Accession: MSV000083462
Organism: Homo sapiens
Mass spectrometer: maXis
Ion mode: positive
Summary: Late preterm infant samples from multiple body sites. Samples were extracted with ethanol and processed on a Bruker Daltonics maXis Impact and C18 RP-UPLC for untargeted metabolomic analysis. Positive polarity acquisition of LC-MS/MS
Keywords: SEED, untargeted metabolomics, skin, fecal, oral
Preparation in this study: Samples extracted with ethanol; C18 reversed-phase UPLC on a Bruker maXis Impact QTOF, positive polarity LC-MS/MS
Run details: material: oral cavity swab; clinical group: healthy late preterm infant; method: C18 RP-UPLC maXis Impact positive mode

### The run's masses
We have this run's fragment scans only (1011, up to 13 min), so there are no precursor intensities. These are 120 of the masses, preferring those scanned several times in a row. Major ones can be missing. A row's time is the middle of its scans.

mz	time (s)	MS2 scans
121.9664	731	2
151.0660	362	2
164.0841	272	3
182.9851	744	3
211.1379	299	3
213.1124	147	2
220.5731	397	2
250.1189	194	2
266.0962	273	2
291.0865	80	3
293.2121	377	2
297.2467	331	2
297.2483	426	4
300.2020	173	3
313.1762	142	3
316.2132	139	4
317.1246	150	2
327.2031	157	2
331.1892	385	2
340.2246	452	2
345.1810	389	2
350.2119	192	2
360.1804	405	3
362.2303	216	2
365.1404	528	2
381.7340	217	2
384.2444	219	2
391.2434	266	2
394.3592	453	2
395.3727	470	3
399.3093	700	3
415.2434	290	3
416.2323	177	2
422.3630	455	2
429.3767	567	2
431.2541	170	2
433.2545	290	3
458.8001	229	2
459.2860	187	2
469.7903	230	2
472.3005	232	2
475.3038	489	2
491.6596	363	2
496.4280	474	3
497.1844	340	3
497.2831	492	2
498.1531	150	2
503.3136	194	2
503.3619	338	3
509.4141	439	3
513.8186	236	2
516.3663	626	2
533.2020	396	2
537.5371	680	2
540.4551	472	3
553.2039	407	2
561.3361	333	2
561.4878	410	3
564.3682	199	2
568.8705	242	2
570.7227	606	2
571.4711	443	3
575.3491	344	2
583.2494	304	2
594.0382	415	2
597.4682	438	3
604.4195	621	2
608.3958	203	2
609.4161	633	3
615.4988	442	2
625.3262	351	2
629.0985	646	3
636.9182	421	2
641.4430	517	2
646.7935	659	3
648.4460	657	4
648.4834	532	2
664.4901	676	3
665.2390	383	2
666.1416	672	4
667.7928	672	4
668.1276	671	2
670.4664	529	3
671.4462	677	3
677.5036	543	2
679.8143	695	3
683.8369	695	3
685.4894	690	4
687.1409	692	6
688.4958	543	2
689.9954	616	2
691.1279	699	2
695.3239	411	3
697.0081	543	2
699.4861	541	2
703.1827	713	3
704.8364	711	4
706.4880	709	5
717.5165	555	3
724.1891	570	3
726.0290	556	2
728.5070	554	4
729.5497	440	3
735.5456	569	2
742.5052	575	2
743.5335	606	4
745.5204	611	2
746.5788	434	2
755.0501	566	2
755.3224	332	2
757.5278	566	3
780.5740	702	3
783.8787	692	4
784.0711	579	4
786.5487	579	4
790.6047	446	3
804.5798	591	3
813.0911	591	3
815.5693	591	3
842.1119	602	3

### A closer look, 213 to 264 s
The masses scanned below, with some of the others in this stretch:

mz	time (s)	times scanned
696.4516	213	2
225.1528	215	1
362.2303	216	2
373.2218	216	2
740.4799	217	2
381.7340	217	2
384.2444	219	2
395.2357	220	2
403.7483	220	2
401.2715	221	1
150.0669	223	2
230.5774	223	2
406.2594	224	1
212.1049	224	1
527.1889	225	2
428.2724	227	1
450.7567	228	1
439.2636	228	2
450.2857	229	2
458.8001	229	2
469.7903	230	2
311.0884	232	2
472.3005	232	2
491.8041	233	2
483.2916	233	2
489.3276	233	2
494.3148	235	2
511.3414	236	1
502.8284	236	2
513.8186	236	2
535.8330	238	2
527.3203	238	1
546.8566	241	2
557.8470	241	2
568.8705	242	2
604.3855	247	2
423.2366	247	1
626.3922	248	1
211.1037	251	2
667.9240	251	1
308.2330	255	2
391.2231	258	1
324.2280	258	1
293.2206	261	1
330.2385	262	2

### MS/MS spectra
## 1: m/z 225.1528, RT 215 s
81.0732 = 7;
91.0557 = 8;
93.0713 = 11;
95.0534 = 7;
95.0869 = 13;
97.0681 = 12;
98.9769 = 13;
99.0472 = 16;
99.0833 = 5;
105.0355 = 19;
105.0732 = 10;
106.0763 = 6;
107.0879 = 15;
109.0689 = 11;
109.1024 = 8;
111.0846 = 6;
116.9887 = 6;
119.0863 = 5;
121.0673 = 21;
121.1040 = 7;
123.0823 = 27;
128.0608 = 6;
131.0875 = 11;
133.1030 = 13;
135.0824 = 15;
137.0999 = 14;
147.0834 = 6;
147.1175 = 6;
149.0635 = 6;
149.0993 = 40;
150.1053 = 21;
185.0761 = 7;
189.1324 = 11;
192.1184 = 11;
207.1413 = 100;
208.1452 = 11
Mass differences fit H2O to 207.1413, 2 H2O to 189.1324.

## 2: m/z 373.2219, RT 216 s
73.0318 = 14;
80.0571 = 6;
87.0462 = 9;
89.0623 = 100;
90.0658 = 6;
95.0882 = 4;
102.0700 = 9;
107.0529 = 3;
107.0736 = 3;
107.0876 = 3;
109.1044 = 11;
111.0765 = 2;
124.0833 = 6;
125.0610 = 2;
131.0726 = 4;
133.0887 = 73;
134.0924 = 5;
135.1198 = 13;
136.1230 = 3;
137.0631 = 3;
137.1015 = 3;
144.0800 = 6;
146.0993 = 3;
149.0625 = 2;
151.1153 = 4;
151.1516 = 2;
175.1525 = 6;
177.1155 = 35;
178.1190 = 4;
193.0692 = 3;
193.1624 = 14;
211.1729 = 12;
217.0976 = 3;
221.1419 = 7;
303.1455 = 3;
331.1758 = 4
Tentative composition C19H33O7+. Some main peaks are unassigned, so the spectrum may be mixed.

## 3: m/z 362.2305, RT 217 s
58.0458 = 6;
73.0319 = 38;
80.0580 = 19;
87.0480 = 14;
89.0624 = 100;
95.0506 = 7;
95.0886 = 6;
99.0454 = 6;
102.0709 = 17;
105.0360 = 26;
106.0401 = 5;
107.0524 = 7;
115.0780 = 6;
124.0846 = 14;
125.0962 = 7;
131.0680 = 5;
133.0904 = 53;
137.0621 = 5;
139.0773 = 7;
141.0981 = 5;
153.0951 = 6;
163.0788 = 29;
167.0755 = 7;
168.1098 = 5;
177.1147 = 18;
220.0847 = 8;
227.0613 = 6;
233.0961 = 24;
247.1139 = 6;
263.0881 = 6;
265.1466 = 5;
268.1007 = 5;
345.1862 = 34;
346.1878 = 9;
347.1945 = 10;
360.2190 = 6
Low-mass fragments fit 139.0773 C8H11O2+, 99.0454 C5H7O2+, 95.0506 C6H7O+.

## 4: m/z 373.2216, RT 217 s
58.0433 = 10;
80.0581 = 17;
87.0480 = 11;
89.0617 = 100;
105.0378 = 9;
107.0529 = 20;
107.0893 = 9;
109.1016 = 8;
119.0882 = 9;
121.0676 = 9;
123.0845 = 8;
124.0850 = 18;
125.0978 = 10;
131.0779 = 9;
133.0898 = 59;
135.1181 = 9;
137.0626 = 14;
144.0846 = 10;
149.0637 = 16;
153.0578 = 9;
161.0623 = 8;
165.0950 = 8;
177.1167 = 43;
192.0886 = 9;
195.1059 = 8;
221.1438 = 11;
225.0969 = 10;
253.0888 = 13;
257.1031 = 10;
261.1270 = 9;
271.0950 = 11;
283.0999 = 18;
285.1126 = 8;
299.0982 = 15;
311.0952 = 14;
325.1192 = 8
Composition C19H33O7+; not identified further. A better scan would help confirm this. Some main peaks are unassigned, so the spectrum may be mixed.

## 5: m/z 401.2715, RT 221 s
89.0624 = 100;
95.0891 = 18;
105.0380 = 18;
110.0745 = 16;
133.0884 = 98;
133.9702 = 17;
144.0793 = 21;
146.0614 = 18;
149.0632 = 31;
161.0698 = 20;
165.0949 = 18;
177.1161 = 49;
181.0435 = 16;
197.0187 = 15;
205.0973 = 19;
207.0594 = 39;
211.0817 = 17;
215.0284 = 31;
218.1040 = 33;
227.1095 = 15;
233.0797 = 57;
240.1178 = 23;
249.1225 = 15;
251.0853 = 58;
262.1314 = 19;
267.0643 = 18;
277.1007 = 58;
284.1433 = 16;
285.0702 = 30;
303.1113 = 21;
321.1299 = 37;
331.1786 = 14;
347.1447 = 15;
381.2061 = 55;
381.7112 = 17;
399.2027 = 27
Tentative composition C25H37O4+. A better scan would help confirm this. Some main peaks are unassigned, so the spectrum may be mixed.

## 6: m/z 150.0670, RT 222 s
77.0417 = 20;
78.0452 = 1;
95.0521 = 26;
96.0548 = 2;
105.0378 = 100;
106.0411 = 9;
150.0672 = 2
Likely formula C7H7N3O ([M+H]+, ion C7H8N3O+). Some main peaks are unassigned, so the spectrum may be mixed.

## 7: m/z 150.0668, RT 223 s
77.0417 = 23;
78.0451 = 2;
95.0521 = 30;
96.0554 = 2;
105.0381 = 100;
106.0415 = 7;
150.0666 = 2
Likely formula C7H7N3O ([M+H]+, ion C7H8N3O+). Some main peaks are unassigned, so the spectrum may be mixed.

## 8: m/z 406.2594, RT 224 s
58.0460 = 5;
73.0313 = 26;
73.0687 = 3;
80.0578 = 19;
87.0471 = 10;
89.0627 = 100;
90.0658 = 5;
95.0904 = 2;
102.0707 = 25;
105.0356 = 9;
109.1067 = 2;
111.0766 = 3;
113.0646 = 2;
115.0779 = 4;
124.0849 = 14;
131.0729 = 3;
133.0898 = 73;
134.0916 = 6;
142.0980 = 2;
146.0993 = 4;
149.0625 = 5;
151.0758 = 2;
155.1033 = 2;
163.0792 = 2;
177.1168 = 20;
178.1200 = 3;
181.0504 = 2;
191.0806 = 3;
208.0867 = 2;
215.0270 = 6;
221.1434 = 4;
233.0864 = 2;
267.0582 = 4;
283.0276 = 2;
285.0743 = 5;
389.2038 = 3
Composition C23H36NO5+; not identified further. A better scan would help confirm this. Some main peaks are unassigned, so the spectrum may be mixed.

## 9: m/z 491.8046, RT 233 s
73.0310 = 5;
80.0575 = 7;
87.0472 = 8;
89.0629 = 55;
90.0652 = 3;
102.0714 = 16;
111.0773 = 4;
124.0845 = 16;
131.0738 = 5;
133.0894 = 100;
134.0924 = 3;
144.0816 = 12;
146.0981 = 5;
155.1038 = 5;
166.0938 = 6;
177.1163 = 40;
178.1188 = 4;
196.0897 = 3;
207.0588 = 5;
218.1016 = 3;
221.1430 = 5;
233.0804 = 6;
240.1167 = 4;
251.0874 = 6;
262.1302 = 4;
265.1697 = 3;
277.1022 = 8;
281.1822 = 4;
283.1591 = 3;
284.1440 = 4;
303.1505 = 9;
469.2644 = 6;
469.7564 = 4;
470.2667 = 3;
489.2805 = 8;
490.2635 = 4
Low-mass fragments fit 146.0981 C10H12N+, 144.0816 C10H10N+.

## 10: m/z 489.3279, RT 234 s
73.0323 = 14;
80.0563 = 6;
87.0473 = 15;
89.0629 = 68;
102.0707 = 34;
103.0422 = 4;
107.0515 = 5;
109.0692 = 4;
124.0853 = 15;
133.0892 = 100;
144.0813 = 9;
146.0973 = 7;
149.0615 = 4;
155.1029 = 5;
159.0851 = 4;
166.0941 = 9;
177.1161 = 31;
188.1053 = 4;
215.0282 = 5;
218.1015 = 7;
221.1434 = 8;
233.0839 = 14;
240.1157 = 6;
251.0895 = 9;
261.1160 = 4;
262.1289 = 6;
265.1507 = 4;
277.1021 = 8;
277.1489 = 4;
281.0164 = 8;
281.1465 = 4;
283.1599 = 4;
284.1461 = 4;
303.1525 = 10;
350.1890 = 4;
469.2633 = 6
Low-mass fragments fit 146.0973 C10H12N+, 144.0813 C10H10N+.

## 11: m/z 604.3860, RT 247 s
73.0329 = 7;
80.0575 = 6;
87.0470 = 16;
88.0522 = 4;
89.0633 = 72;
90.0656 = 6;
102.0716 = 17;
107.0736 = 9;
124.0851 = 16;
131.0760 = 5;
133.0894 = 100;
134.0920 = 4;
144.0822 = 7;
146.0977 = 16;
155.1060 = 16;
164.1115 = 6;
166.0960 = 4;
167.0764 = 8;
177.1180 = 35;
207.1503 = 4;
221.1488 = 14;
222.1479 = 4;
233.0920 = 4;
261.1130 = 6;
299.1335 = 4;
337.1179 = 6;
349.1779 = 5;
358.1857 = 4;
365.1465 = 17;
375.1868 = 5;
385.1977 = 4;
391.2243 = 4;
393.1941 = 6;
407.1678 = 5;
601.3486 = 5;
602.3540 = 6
Low-mass fragments fit 146.0977 C10H12N+, 144.0822 C10H10N+.

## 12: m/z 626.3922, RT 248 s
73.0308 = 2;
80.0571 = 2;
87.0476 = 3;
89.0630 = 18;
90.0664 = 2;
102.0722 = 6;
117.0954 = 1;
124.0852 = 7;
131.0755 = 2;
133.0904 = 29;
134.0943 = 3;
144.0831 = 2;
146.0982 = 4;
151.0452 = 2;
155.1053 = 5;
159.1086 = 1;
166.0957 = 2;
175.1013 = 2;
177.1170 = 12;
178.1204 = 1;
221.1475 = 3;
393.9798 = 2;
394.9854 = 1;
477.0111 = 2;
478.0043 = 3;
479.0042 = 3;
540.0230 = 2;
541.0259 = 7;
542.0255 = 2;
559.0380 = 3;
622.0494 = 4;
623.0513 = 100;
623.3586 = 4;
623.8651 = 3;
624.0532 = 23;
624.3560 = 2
Tentative composition C33H56NO10+. This spectrum alone may not be enough to confirm it. Some main peaks are unassigned, so the spectrum may be mixed.

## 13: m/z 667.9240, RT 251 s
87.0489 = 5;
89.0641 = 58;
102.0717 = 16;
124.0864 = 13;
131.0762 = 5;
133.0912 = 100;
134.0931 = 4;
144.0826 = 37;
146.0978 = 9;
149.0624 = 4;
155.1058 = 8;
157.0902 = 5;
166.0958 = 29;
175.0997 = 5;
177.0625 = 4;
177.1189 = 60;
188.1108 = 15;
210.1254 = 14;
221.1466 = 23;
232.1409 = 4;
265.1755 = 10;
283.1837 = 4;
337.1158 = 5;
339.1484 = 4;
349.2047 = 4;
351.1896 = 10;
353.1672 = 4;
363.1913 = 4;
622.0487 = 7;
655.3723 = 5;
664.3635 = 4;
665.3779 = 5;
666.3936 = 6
Low-mass fragments fit 146.0978 C10H12N+, 144.0826 C10H10N+.

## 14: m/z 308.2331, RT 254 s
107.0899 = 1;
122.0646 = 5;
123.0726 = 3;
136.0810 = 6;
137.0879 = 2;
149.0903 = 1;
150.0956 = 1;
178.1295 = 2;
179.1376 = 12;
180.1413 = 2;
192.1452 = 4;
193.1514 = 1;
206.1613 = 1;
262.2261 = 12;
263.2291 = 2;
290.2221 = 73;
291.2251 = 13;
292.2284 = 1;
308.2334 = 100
Mass differences fit H2O to 290.2221. Candidate ion formulas, none certain: C17H30N3O2+ 0.58. Top candidate: [M+H]+ of C17H29N3O2.

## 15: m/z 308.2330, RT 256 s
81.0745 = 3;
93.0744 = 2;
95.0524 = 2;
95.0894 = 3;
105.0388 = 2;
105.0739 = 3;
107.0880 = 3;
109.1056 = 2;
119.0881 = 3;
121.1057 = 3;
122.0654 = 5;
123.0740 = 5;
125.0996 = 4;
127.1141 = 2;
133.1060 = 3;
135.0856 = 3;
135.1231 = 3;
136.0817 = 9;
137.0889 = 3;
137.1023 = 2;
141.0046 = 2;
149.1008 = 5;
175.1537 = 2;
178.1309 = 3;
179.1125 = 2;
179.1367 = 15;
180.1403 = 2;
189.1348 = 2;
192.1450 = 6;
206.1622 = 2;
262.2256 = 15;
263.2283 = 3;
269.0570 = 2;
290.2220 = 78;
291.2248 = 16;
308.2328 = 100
Mass differences fit H2O to 290.2220. Candidate ion formulas, none certain: C17H30N3O2+ 0.51. Top candidate: [M+H]+ of C17H29N3O2.

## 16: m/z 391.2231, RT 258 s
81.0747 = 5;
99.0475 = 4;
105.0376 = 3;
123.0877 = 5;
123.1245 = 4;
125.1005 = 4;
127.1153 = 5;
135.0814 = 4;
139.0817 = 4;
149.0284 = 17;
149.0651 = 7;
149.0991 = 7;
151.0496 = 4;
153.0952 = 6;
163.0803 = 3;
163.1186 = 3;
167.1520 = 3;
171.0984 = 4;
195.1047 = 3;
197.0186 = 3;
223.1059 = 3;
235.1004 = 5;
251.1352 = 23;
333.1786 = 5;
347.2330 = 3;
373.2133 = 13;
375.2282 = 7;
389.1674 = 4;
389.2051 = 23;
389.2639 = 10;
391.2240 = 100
Mass differences fit H2O to 373.2133, CO2 to 347.2330.

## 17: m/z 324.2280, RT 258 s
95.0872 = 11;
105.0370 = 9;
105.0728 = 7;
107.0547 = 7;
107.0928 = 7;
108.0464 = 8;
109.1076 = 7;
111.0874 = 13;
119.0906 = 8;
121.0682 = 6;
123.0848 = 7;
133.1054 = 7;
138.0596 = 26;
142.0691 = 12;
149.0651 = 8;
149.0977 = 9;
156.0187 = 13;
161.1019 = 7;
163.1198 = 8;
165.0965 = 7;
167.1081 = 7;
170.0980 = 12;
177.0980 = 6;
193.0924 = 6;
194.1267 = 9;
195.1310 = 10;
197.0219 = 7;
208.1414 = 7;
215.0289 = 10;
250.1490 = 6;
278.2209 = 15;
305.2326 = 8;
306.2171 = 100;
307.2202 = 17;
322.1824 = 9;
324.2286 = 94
Mass differences fit H2O to 306.2171. Low-mass fragments fit 149.0977 C10H13O+, 95.0872 C7H11+. Candidate ion formulas, none certain: C17H30N3O3+ 0.60. Top candidate: [M+H]+ of C17H29N3O3.

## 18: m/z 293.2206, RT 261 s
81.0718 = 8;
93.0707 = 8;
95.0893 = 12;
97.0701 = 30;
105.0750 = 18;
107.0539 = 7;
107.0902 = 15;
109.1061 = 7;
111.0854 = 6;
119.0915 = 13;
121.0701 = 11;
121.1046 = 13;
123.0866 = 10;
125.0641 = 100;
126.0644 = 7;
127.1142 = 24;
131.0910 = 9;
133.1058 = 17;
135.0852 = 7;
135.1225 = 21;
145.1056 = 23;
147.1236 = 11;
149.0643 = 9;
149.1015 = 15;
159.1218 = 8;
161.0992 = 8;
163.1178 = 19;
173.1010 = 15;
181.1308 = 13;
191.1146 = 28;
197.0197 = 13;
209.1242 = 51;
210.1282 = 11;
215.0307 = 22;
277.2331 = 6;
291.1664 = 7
Low-mass fragments fit 93.0707 C7H9+.

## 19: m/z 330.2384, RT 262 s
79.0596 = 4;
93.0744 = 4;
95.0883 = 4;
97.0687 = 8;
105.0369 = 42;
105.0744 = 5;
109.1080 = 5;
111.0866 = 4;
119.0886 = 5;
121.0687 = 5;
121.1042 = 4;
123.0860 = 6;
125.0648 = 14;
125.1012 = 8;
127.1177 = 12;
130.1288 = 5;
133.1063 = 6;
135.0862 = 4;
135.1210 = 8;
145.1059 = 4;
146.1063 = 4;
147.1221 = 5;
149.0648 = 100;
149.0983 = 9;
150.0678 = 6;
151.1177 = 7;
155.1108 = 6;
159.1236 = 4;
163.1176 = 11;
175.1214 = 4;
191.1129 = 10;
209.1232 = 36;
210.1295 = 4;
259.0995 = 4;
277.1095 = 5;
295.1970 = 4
Tentative composition C16H32N3O4+. This spectrum alone may not be enough to confirm it. Some main peaks are unassigned, so the spectrum may be mixed.

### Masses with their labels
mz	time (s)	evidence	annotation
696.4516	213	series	probably an ethoxylated polymer, in a series 44.026 Da apart in neutral mass
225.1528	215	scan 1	not assigned
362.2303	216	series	probably an ethoxylated polymer, in a series 44.026 Da apart in neutral mass
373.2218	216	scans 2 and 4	tentatively C19H33O7+ (the spectrum may be mixed)
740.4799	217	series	probably an ethoxylated polymer, in a series 44.026 Da apart in neutral mass
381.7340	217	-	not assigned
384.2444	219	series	probably an ethoxylated polymer, in a series 44.026 Da apart in neutral mass
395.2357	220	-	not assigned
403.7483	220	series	probably an ethoxylated polymer, in a series 44.026 Da apart in neutral mass
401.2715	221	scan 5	tentatively C25H37O4+ (the spectrum may be mixed), in a PEG-type series, so probably a contaminant
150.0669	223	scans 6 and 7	probably C7H7N3O [M+H]+ (the spectrum may be mixed)
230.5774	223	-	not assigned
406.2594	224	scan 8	probably C23H36NO5+ (the spectrum may be mixed), in a PEG-type series, so probably a contaminant
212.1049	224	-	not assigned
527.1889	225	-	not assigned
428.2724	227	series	probably an ethoxylated polymer, in a series 44.026 Da apart in neutral mass
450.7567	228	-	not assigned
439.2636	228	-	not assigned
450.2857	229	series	probably an ethoxylated polymer, in a series 44.026 Da apart in neutral mass
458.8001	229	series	probably an ethoxylated polymer, in a series 44.026 Da apart in neutral mass
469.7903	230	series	probably an ethoxylated polymer, in a series 44.026 Da apart in neutral mass
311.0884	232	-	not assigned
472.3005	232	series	probably an ethoxylated polymer, in a series 44.026 Da apart in neutral mass
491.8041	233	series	probably an ethoxylated polymer, in a series 44.026 Da apart in neutral mass
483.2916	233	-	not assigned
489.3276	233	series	probably an ethoxylated polymer, in a series 44.026 Da apart in neutral mass
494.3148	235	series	probably an ethoxylated polymer, in a series 44.026 Da apart in neutral mass
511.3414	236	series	probably an ethoxylated polymer, in a series 44.026 Da apart in neutral mass
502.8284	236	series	probably an ethoxylated polymer, in a series 44.026 Da apart in neutral mass
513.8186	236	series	probably an ethoxylated polymer, in a series 44.026 Da apart in neutral mass
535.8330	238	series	probably an ethoxylated polymer, in a series 44.026 Da apart in neutral mass
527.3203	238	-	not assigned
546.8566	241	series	probably an ethoxylated polymer, in a series 44.026 Da apart in neutral mass
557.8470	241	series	probably an ethoxylated polymer, in a series 44.026 Da apart in neutral mass
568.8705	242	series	probably an ethoxylated polymer, in a series 44.026 Da apart in neutral mass
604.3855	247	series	probably an ethoxylated polymer, in a series 44.026 Da apart in neutral mass
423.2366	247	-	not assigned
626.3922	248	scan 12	tentatively C33H56NO10+ (the spectrum may be mixed)
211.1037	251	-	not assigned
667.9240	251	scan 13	not assigned
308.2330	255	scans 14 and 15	not assigned
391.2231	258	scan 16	not assigned
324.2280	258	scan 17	not assigned
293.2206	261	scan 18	not assigned
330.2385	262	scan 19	tentatively C16H32N3O4+ (the spectrum may be mixed)